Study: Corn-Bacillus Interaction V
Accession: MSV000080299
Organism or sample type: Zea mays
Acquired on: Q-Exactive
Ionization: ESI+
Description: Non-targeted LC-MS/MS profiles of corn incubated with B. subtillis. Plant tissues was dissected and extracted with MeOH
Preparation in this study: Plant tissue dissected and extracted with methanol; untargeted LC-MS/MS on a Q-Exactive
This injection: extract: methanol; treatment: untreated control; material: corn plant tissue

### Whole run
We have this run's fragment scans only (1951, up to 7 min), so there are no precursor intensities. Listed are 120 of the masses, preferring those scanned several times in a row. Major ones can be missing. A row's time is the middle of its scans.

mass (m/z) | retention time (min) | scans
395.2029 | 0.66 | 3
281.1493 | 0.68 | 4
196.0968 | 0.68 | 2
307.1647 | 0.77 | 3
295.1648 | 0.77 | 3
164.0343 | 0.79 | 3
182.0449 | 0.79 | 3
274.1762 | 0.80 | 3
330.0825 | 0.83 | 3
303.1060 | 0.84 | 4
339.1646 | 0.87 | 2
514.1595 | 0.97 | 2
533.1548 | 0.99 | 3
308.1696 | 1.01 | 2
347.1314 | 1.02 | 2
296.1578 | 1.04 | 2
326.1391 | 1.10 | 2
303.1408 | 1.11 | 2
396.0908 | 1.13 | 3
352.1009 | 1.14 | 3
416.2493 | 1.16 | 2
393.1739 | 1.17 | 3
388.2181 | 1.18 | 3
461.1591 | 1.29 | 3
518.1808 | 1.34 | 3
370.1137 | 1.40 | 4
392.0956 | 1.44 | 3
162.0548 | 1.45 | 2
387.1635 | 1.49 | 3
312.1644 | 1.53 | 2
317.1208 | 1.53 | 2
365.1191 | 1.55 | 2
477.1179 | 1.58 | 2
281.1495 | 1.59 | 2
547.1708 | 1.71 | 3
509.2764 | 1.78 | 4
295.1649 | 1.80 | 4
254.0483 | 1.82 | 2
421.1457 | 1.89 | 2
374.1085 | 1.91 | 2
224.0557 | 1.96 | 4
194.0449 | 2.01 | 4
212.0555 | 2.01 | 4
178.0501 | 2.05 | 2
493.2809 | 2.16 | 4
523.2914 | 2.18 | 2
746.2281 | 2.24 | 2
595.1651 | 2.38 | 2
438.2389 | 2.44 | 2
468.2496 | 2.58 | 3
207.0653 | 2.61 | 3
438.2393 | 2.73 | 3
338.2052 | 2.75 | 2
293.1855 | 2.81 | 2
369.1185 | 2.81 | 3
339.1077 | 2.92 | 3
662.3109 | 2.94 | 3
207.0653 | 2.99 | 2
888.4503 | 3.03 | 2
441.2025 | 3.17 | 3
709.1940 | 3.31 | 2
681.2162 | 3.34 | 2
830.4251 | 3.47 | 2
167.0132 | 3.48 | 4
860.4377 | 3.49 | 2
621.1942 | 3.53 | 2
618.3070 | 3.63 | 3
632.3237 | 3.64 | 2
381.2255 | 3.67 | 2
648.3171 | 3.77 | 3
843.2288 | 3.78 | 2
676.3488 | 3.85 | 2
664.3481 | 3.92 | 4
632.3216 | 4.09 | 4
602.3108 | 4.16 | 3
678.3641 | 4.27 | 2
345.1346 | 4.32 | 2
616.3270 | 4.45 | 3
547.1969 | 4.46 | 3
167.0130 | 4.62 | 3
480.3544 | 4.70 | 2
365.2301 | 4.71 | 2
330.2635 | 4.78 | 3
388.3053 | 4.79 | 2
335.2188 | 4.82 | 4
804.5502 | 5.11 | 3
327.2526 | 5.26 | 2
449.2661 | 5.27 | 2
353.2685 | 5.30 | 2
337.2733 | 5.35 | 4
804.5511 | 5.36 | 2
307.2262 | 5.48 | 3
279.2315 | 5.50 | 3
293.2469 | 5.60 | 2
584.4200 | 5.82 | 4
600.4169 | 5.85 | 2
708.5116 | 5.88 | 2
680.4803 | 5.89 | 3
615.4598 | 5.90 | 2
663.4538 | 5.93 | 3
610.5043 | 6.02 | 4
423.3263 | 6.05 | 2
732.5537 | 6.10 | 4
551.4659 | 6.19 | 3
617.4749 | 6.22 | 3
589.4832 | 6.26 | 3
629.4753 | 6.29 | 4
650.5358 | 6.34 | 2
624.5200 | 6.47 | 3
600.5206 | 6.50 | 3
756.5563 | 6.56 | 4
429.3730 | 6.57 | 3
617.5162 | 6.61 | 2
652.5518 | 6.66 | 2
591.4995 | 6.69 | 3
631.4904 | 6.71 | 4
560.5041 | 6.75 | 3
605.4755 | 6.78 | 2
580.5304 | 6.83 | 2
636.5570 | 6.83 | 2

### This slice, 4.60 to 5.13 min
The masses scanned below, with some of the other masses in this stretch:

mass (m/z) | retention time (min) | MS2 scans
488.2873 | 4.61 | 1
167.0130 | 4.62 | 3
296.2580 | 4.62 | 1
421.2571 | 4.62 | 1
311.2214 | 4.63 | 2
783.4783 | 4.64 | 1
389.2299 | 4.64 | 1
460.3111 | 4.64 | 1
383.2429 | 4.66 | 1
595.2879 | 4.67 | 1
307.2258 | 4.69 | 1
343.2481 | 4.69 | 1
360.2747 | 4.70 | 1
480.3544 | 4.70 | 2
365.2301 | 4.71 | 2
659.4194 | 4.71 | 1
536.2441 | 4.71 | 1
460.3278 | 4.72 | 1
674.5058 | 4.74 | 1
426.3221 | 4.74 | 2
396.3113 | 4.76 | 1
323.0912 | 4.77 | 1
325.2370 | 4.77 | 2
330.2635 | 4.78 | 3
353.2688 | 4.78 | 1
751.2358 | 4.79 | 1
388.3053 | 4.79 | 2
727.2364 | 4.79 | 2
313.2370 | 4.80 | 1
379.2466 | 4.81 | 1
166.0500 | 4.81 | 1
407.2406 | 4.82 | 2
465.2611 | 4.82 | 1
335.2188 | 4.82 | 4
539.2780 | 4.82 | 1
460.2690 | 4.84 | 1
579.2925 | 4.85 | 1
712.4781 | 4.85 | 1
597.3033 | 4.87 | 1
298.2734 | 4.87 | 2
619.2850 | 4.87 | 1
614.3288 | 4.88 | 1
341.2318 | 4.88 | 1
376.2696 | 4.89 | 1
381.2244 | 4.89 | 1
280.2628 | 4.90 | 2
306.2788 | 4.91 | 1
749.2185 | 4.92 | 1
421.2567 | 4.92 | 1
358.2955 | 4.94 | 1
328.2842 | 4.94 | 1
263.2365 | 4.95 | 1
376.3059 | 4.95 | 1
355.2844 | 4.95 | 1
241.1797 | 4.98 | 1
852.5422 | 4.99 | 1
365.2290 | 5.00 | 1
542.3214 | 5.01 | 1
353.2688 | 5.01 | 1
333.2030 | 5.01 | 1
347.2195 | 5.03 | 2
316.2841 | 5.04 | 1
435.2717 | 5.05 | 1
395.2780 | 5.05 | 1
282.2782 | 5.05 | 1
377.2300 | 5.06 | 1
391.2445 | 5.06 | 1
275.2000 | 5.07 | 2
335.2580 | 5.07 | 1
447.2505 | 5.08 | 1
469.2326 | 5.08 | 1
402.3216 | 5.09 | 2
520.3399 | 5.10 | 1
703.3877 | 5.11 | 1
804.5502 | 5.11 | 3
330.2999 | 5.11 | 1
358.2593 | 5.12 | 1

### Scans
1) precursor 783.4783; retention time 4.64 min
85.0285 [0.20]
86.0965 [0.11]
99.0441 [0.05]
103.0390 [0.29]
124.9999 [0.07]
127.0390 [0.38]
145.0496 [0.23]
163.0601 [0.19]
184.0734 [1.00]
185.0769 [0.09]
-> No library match. No confident formula. Fragments with one fitting formula: 103.0390 C4H7O3+, 86.0965 C5H12N+, 85.0285 C4H5O2+.

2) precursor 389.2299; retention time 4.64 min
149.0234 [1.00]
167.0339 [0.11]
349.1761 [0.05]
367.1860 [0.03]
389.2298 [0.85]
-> Ion formula probably C21H34NaO5+. This ion alone may not settle the call. (p = 0.57).
Peaks: 389.2298 C21H34NaO5+ precursor; 167.0339 C8H7O4+; 149.0234 C8H5O3+

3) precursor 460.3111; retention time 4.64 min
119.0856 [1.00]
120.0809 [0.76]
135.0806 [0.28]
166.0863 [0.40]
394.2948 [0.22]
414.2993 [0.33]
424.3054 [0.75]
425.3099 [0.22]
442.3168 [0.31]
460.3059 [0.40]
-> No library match. No confident formula. Fragments with one fitting formula: 120.0809 C8H10N+, 119.0856 C9H11+.

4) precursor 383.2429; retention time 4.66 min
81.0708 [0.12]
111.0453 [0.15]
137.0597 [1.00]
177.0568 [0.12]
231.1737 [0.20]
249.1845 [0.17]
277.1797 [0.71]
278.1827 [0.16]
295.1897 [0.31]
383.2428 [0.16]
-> Likely formula C21H34O6 ([M+H]+, ion C21H35O6+). (p = 0.78).
Peaks: 383.2428 C21H35O6+ precursor; 295.1897 C17H27O4+; 277.1797 C17H25O3+; 249.1845 C16H25O2+; 231.1737 C16H23O+; 137.0597 C8H9O2+; 81.0708 C6H9+

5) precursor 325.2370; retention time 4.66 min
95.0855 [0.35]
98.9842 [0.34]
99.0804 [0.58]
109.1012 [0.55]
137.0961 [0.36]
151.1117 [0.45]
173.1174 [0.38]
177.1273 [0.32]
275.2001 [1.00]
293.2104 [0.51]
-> Tentatively the lipid FA 18:3;O2 methyl ester (C19H32O4, [M+H]+). (p = 0.51).
Peaks: 293.2104 C18H29O3+; 275.2001 C18H27O2+; 177.1273 C12H17O+; 173.1174 C9H17O3+; 151.1117 C10H15O+; 137.0961 C9H13O+; 109.1012 C8H13+; 99.0804 C6H11O+; 95.0855 C7H11+

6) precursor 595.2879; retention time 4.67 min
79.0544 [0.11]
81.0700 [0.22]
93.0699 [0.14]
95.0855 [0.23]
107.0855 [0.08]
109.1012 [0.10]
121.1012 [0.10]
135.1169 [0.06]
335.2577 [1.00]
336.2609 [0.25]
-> Likely the lipid LPI 18:3 (C27H47O12P, [M+H]+). (p = 0.72).
Peaks: 335.2577 C21H35O3+; 135.1169 C10H15+; 121.1012 C9H13+; 109.1012 C8H13+; 107.0855 C8H11+; 95.0855 C7H11+; 93.0699 C7H9+; 81.0700 C6H9+; 79.0544 C6H7+

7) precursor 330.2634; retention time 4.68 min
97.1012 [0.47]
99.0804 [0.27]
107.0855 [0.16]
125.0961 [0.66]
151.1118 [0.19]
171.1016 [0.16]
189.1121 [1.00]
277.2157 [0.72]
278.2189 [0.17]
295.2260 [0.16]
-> Likely formula C18H32O4 ([M+NH4]+, ion C18H36NO4+). (p = 0.98).
Peaks: 295.2260 C18H31O3+; 277.2157 C18H29O2+; 189.1121 C9H17O4+; 171.1016 C9H15O3+; 151.1118 C10H15O+; 125.0961 C8H13O+; 107.0855 C8H11+; 99.0804 C6H11O+; 97.1012 C7H13+

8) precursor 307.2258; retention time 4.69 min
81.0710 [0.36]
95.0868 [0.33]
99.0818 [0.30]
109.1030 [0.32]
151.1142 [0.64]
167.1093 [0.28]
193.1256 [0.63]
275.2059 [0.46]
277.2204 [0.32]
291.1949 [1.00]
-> Elutes with scan 5, and together they fit one molecule, C19H32O4, as [M+H]+ there and [M+H-H2O]+ here. Without that clue: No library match. No confident formula.

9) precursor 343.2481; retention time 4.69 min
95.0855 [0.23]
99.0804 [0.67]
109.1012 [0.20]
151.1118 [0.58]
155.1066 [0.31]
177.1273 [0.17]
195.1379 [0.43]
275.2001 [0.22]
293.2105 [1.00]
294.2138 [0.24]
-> Tentatively the lipid FA 18:2;O3 methyl ester (C19H34O5, [M+H]+). (p = 0.51).
Peaks: 293.2105 C18H29O3+; 275.2001 C18H27O2+; 195.1379 C12H19O2+; 177.1273 C12H17O+; 155.1066 C9H15O2+; 151.1118 C10H15O+; 109.1012 C8H13+; 99.0804 C6H11O+; 95.0855 C7H11+

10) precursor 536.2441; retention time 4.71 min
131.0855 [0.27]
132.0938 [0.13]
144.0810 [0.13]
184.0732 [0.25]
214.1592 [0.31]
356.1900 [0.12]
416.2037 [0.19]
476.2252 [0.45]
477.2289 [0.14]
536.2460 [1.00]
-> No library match. No confident formula. Mass differences fit C2H4O2 to 476.2252. Fragments with one fitting formula: 144.0810 C10H10N+, 131.0855 C10H11+.

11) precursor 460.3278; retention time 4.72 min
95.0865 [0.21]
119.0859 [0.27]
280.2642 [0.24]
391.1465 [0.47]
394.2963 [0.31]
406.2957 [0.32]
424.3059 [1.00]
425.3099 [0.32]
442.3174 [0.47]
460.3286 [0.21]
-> Ion formula probably C24H46NO7+. This scan alone may not settle the call. (p = 0.89).
Peaks: 460.3286 C24H46NO7+ precursor; 442.3174 C24H44NO6+; 424.3059 C24H42NO5+; 406.2957 C24H40NO4+; 394.2963 C23H40NO4+; 280.2642 C18H34NO+; 119.0859 C9H11+; 95.0865 C7H11+

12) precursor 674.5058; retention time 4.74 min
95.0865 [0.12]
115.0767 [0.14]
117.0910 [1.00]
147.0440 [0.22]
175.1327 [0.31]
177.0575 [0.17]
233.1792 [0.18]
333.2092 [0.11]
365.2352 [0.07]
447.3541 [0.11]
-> [M+NH4]+ of C33H68O12; best candidate, uncertain: PPG (11), CC(O)COC(C)COC(C)COC(C)COC(C)COC(C)COC(C)COC(C)COC(C)COC(C)COC(C)CO. (p = 0.66).
Ranked candidates for C33H68O12 [M+NH4]+: PPG (11), CC(O)COC(C)COC(C)COC(C)COC(C)COC(C)COC(C)COC(C)COC(C)COC(C)COC(C)CO 0.66; not listed 0.34
Peaks: 177.0575 C13H7N+•; 175.1327 C9H19O3+; 147.0440 C9H7O2+; 117.0910 C6H13O2+; 95.0865 C7H11+

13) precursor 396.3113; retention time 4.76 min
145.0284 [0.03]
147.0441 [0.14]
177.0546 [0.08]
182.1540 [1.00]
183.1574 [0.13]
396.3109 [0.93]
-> Ion formula probably C23H42NO4+. (p = 0.62).
Peaks: 396.3109 C23H42NO4+ precursor; 182.1540 C11H20NO+; 177.0546 C10H9O3+; 147.0441 C9H7O2+

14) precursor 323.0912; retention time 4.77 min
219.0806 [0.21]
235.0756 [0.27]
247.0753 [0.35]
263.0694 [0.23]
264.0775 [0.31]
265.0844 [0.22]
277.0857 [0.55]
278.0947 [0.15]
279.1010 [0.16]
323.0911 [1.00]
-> Likely formula C19H14O5 ([M+H]+, ion C19H15O5+). (p = 0.96).
Peaks: 323.0911 C19H15O5+ precursor; 279.1010 C18H15O3+; 278.0947 C18H14O3+•; 277.0857 C18H13O3+; 265.0844 C17H13O3+; 264.0775 C17H12O3+•; 263.0694 C17H11O3+; 247.0753 C17H11O2+; 235.0756 C16H11O2+; 219.0806 C16H11O+

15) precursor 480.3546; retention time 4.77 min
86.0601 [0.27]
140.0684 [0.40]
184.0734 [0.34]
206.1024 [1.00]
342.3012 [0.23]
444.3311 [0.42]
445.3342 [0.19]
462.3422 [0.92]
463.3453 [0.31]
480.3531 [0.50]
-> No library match. No confident formula. Fragments with one fitting formula: 86.0601 C4H8NO+.

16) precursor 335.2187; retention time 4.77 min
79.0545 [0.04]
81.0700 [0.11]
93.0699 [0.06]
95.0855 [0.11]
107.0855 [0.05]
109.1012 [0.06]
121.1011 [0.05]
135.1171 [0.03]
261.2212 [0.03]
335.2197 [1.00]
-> Appears at about the same time as scan 7, and the two masses fit one molecule, C18H32O4, as [M+NH4]+ there and [M+Na]+ here. The ion is then C18H32NaO4+.
Peaks: 335.2197 C18H32NaO4+ precursor; 261.2212 C18H29O+; 135.1171 C10H15+; 121.1011 C9H13+; 109.1012 C8H13+; 107.0855 C8H11+; 95.0855 C7H11+; 93.0699 C7H9+; 81.0700 C6H9+; 79.0545 C6H7+

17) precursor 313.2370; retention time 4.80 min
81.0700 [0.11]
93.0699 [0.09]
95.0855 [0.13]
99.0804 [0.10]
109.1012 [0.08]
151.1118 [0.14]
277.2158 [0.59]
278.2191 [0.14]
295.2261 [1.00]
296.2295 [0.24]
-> Comes out with scan 7, and together they fit one molecule, C18H32O4, as [M+NH4]+ there and [M+H]+ here. That would make the ion C18H33O4+.
Peaks: 295.2261 C18H31O3+; 277.2158 C18H29O2+; 151.1118 C10H15O+; 109.1012 C8H13+; 99.0804 C6H11O+; 95.0855 C7H11+; 93.0699 C7H9+; 81.0700 C6H9+

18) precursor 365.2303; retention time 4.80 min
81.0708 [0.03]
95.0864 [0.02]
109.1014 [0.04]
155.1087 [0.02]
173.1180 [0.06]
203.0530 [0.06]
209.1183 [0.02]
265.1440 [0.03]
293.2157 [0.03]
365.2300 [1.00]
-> Elutes with scan 9, and together they fit one molecule, C19H34O5, as [M+H]+ there and [M+Na]+ here. Going by this scan only: Ion formula probably C21H33O5+. This scan alone may not settle the call. (p = 0.80).
Peaks: 365.2300 C21H33O5+ precursor; 265.1440 C15H21O4+; 209.1183 C12H17O3+; 173.1180 C9H17O3+; 109.1014 C8H13+; 95.0864 C7H11+; 81.0708 C6H9+

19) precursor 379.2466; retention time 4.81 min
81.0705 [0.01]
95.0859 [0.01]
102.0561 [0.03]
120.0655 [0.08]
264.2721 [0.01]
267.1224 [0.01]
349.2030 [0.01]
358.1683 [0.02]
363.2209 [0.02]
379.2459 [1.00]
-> Ion formula probably C20H36NaO5+. This ion alone may not settle the call.

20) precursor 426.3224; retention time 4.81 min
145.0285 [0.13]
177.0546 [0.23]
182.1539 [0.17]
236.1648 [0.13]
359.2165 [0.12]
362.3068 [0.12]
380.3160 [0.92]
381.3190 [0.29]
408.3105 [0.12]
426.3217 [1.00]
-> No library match. No confident formula. Mass differences fit H2O to 408.3105, CH2O2 to 380.3160, CH2O2 + H2O to 362.3068.

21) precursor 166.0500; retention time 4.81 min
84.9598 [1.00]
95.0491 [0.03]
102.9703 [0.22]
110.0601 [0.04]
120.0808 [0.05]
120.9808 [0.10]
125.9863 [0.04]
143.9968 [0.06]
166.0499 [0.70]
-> Reads as calcium adduct ion (CaC2H12N3O3+). (p = 0.59)

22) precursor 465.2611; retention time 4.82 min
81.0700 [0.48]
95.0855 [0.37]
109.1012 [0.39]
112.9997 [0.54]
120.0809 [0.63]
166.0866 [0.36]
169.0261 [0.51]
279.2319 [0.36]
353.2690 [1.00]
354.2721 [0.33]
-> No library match. No confident formula. Fragments with one fitting formula: 120.0809 C8H10N+, 109.1012 C8H13+, 95.0855 C7H11+, 81.0700 C6H9+.

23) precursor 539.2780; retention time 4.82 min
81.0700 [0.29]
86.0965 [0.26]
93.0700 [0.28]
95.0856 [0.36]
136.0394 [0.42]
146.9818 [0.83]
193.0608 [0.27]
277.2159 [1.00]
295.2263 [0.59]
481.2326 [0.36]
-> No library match. No confident formula. Fragments with one fitting formula: 95.0856 C7H11+, 93.0700 C7H9+, 86.0965 C5H12N+, 81.0700 C6H9+.

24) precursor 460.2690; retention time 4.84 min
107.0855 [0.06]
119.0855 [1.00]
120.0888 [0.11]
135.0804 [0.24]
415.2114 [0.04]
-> Likely formula C26H34O6 ([M+NH4]+, ion C26H38NO6+). This scan alone may not settle the call. (p = 0.71).
Peaks: 415.2114 C24H31O6+; 135.0804 C9H11O+; 119.0855 C9H11+; 107.0855 C8H11+

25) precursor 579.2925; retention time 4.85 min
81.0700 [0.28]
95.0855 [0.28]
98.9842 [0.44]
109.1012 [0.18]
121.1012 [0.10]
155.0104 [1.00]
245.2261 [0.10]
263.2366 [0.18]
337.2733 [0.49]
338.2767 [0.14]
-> Ion formula probably C27H48O11P+. (p = 0.81).
Peaks: 337.2733 C21H37O3+; 263.2366 C18H31O+; 245.2261 C18H29+; 155.0104 C3H8O5P+; 121.1012 C9H13+; 109.1012 C8H13+; 98.9842 H4O4P+; 95.0855 C7H11+; 81.0700 C6H9+

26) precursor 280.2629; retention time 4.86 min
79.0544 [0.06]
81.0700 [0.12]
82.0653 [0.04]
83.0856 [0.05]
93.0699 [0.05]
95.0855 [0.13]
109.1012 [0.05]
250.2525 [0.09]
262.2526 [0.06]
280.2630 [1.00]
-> Composition C18H34NO+; not identified further. (p = 0.98).
Peaks: 280.2630 C18H34NO+ precursor; 262.2526 C18H32N+; 250.2525 C17H32N+; 109.1012 C8H13+; 95.0855 C7H11+; 93.0699 C7H9+; 83.0856 C6H11+; 82.0653 C5H8N+; 81.0700 C6H9+; 79.0544 C6H7+

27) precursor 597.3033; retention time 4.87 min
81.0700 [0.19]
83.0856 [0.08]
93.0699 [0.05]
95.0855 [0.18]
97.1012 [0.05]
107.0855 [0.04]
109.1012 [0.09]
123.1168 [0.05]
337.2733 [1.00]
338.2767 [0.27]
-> Tentatively the lipid LPI 18:2 (C27H49O12P, [M+H]+). (p = 0.65).
Peaks: 337.2733 C21H37O3+; 123.1168 C9H15+; 109.1012 C8H13+; 107.0855 C8H11+; 97.1012 C7H13+; 95.0855 C7H11+; 93.0699 C7H9+; 83.0856 C6H11+; 81.0700 C6H9+

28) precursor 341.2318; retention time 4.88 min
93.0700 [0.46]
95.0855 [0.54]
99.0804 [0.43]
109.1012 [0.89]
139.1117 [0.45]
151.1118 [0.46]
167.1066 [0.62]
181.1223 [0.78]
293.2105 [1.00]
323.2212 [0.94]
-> Composition C19H33O5+; not identified further. (p = 1.00).
Peaks: 323.2212 C19H31O4+; 293.2105 C18H29O3+; 181.1223 C11H17O2+; 167.1066 C10H15O2+; 151.1118 C10H15O+; 139.1117 C9H15O+; 109.1012 C8H13+; 99.0804 C6H11O+; 95.0855 C7H11+; 93.0700 C7H9+

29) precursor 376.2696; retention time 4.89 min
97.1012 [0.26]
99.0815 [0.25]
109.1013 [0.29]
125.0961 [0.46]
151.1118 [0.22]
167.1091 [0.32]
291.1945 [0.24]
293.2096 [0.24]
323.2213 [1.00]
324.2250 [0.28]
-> Ion formula probably C19H38NO6+. (p = 0.59).
Peaks: 323.2213 C19H31O4+; 293.2096 C18H29O3+; 291.1945 C18H27O3+; 151.1118 C10H15O+; 125.0961 C8H13O+; 109.1013 C8H13+; 97.1012 C7H13+

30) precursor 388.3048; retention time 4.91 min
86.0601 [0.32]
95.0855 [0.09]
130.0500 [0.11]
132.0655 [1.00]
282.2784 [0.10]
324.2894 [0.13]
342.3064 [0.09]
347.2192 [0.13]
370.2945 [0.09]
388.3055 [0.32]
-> Likely formula C21H41NO5 ([M+H]+, ion C21H42NO5+). (p = 0.80).
Peaks: 388.3055 C21H42NO5+ precursor; 370.2945 C21H40NO4+; 324.2894 C20H38NO2+; 282.2784 C18H36NO+; 132.0655 C5H10NO3+; 130.0500 C5H8NO3+; 95.0855 C7H11+; 86.0601 C4H8NO+

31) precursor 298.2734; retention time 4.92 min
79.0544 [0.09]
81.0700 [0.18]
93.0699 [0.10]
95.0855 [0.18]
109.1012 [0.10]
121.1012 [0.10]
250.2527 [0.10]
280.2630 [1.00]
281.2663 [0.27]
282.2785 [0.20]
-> Tentatively the lipid SPB 18:2;O2 (C18H35NO2, [M+H]+). (p = 0.58).
Peaks: 280.2630 C18H34NO+; 250.2527 C17H32N+; 121.1012 C9H13+; 109.1012 C8H13+; 95.0855 C7H11+; 93.0699 C7H9+; 81.0700 C6H9+; 79.0544 C6H7+

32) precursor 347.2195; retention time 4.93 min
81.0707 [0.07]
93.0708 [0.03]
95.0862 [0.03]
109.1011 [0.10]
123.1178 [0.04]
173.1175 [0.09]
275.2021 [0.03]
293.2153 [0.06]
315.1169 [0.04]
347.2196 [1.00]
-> Composition C19H32NaO4+; not identified further. This ion alone may not settle the call. (p = 0.95).
Peaks: 347.2196 C19H32NaO4+ precursor; 275.2021 C18H27O2+; 173.1175 C9H17O3+; 123.1178 C9H15+; 109.1011 C8H13+; 95.0862 C7H11+; 93.0708 C7H9+; 81.0707 C6H9+

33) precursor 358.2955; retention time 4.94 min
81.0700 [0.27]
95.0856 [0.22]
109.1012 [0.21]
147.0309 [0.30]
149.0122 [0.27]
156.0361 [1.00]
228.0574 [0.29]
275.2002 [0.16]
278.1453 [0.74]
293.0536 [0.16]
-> Ion formula probably C20H40NO4+. This scan alone may not settle the call. Much of the strong signal is not assigned to this ion.

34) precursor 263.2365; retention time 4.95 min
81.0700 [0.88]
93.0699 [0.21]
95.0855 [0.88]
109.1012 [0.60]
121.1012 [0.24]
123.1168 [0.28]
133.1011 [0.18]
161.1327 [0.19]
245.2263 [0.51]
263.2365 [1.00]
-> Composition C18H31O+; not identified further. (p = 1.00). Class: Fatty Acyls.
Peaks: 263.2365 C18H31O+ precursor; 245.2263 C18H29+; 161.1327 C12H17+; 133.1011 C10H13+; 123.1168 C9H15+; 121.1012 C9H13+; 109.1012 C8H13+; 95.0855 C7H11+; 93.0699 C7H9+; 81.0700 C6H9+

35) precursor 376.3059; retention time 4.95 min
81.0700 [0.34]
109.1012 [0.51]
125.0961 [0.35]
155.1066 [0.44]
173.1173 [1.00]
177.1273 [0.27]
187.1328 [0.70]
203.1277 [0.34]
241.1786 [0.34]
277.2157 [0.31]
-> Likely formula C20H38O5 ([M+NH4]+, ion C20H42NO5+). (p = 0.96). Class: Fatty Acyls.
Peaks: 277.2157 C18H29O2+; 203.1277 C10H19O4+; 187.1328 C10H19O3+; 177.1273 C12H17O+; 173.1173 C9H17O3+; 155.1066 C9H15O2+; 125.0961 C8H13O+; 109.1012 C8H13+; 81.0700 C6H9+

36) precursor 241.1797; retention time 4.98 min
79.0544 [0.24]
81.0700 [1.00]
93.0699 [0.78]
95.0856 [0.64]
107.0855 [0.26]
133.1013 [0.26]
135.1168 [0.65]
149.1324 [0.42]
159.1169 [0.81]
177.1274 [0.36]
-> Composition C14H25O3+; not identified further. (p = 0.98).
Peaks: 177.1274 C12H17O+; 159.1169 C12H15+; 149.1324 C11H17+; 135.1168 C10H15+; 107.0855 C8H11+; 95.0856 C7H11+; 93.0699 C7H9+; 81.0700 C6H9+; 79.0544 C6H7+

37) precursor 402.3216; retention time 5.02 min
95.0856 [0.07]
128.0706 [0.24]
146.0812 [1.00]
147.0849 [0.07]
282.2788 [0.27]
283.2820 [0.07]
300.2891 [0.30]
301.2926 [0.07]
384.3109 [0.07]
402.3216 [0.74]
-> Ion formula probably C22H44NO5+. (p = 0.87).
Peaks: 402.3216 C22H44NO5+ precursor; 384.3109 C22H42NO4+; 300.2891 C18H38NO2+; 282.2788 C18H36NO+; 146.0812 C6H12NO3+; 128.0706 C6H10NO2+; 95.0856 C7H11+

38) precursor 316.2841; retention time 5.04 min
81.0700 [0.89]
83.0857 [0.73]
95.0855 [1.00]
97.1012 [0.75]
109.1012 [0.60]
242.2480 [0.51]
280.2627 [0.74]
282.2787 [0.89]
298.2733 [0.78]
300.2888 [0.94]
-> Composition C18H38NO3+; not identified further. (p = 0.98).
Peaks: 298.2733 C18H36NO2+; 280.2627 C18H34NO+; 242.2480 C15H32NO+; 109.1012 C8H13+; 97.1012 C7H13+; 95.0855 C7H11+; 83.0857 C6H11+; 81.0700 C6H9+

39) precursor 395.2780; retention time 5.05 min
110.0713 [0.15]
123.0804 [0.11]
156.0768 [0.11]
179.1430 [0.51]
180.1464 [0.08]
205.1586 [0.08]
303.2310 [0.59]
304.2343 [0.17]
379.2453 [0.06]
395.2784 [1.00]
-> Likely formula C23H38O5 ([M+H]+, ion C23H39O5+). (p = 0.86).
Ranked candidates for C23H38O5 [M+H]+: CCCCCc1oc(C=CCCCCCCC(=O)OCC(O)CO)c(C)c1C (in silico) 0.12; not listed 0.88
Peaks: 395.2784 C23H39O5+ precursor; 303.2310 C20H31O2+; 205.1586 C14H21O+; 179.1430 C12H19O+; 123.0804 C8H11O+

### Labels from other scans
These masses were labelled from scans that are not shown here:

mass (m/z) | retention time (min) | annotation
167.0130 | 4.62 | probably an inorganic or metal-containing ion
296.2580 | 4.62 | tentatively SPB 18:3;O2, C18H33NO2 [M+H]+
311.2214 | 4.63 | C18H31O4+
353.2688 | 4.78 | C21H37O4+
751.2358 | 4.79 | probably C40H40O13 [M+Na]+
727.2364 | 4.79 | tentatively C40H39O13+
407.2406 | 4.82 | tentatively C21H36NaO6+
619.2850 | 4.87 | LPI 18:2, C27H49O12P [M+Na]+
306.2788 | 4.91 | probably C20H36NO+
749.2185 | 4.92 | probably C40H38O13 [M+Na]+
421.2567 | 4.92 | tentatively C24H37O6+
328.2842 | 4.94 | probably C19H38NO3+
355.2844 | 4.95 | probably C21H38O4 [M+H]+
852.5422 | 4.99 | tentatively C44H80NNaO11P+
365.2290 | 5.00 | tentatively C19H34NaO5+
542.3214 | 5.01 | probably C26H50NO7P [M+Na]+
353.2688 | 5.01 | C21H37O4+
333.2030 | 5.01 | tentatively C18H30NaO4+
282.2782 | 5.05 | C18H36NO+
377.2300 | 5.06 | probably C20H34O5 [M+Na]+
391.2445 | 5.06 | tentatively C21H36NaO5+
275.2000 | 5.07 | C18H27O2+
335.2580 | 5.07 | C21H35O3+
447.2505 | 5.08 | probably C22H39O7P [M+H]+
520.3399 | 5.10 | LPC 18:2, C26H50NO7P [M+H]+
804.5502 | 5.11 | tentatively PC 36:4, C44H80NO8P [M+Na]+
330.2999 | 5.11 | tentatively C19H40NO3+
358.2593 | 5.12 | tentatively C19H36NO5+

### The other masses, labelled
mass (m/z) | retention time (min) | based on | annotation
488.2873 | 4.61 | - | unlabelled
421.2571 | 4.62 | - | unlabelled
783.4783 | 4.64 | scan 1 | unlabelled
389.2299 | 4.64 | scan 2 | tentatively C21H34NaO5+
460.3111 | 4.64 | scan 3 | unlabelled
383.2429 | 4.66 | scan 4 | probably C21H34O6 [M+H]+
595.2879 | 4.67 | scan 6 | likely LPI 18:3, C27H47O12P [M+H]+
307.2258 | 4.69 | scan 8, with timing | probably [M+H-H2O]+ of the molecule that gives 325.2370 (tentatively FA 18:3;O2 methyl ester)
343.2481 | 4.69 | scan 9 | tentatively FA 18:2;O3 methyl ester, C19H34O5 [M+H]+
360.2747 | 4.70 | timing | probably [M+NH4]+ of the molecule that gives 343.2481 (tentatively FA 18:2;O3 methyl ester)
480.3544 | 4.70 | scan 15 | unlabelled
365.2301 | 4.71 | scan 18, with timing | tentatively C21H33O5+, though it may just be [M+Na]+ of the molecule that gives 343.2481 (tentatively FA 18:2;O3 methyl ester)
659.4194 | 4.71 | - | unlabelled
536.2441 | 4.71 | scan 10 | unlabelled
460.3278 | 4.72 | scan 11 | tentatively C24H46NO7+
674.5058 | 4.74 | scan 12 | tentatively PPG (11), C33H68O12 [M+NH4]+, usually a lab contaminant
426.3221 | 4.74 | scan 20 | unlabelled
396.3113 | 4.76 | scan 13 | tentatively C23H42NO4+
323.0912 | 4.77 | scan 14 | probably C19H14O5 [M+H]+
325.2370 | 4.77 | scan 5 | tentatively FA 18:3;O2 methyl ester, C19H32O4 [M+H]+
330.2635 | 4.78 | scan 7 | probably C18H32O4 [M+NH4]+
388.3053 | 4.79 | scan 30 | probably C21H41NO5 [M+H]+
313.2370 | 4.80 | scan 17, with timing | probably [M+H]+ of the molecule that gives 330.2635 (C18H32O4)
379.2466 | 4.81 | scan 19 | tentatively C20H36NaO5+
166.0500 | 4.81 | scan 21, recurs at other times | probably a calcium adduct ion (perhaps background, or a peak's tail)
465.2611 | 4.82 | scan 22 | unlabelled
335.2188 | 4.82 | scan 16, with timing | probably [M+Na]+ of the molecule that gives 330.2635 (C18H32O4)
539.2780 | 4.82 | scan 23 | unlabelled
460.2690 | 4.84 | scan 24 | probably C26H34O6 [M+NH4]+
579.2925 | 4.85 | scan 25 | tentatively C27H48O11P+
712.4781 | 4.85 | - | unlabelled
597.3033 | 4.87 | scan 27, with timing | probably [M+H]+ of the molecule that gives 619.2850 (LPI 18:2)
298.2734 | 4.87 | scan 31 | tentatively SPB 18:2;O2, C18H35NO2 [M+H]+
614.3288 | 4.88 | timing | probably [M+NH4]+ of the molecule that gives 619.2850 (LPI 18:2)
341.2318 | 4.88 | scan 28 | C19H33O5+
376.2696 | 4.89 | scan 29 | tentatively C19H38NO6+
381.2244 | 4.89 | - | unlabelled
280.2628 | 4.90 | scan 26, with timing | probably [M+H-H2O]+ of the molecule that gives 298.2734 (tentatively SPB 18:2;O2)
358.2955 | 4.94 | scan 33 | tentatively C20H40NO4+ (the spectrum may be mixed)
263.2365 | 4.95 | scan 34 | C18H31O+
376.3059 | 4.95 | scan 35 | probably C20H38O5 [M+NH4]+
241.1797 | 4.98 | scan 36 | C14H25O3+
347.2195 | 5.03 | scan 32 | probably C19H32NaO4+
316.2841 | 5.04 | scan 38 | C18H38NO3+
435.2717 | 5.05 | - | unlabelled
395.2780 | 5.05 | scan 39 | probably C23H38O5 [M+H]+
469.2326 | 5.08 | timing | probably [M+Na]+ of the molecule that gives 447.2505 (C22H39O7P)
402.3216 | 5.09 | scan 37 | tentatively C22H44NO5+
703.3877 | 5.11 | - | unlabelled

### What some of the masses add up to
- At 4.69 min, 2 masses probably come from one molecule, tentatively FA 18:2;O3 methyl ester (C19H34O5): 343.2481 [M+H]+ and 360.2747 [M+NH4]+.
- At 4.77 min, 2 masses probably come from one molecule, tentatively FA 18:3;O2 methyl ester (C19H32O4): 325.2370 [M+H]+ and 307.2258 [M+H-H2O]+.
- At 4.78 min, 3 masses probably come from one molecule, C18H32O4: 330.2635 [M+NH4]+, 313.2370 [M+H]+ and 335.2188 [M+Na]+.
- At 4.87 min, 2 masses probably come from one molecule, tentatively SPB 18:2;O2 (C18H35NO2): 298.2734 [M+H]+ and 280.2628 [M+H-H2O]+.
- At 4.87 min, 3 masses probably come from one molecule, LPI 18:2 (C27H49O12P): 619.2850 [M+Na]+, 597.3033 [M+H]+ and 614.3288 [M+NH4]+.
- At 5.08 min, 2 masses probably come from one molecule, C22H39O7P: 447.2505 [M+H]+ and 469.2326 [M+Na]+.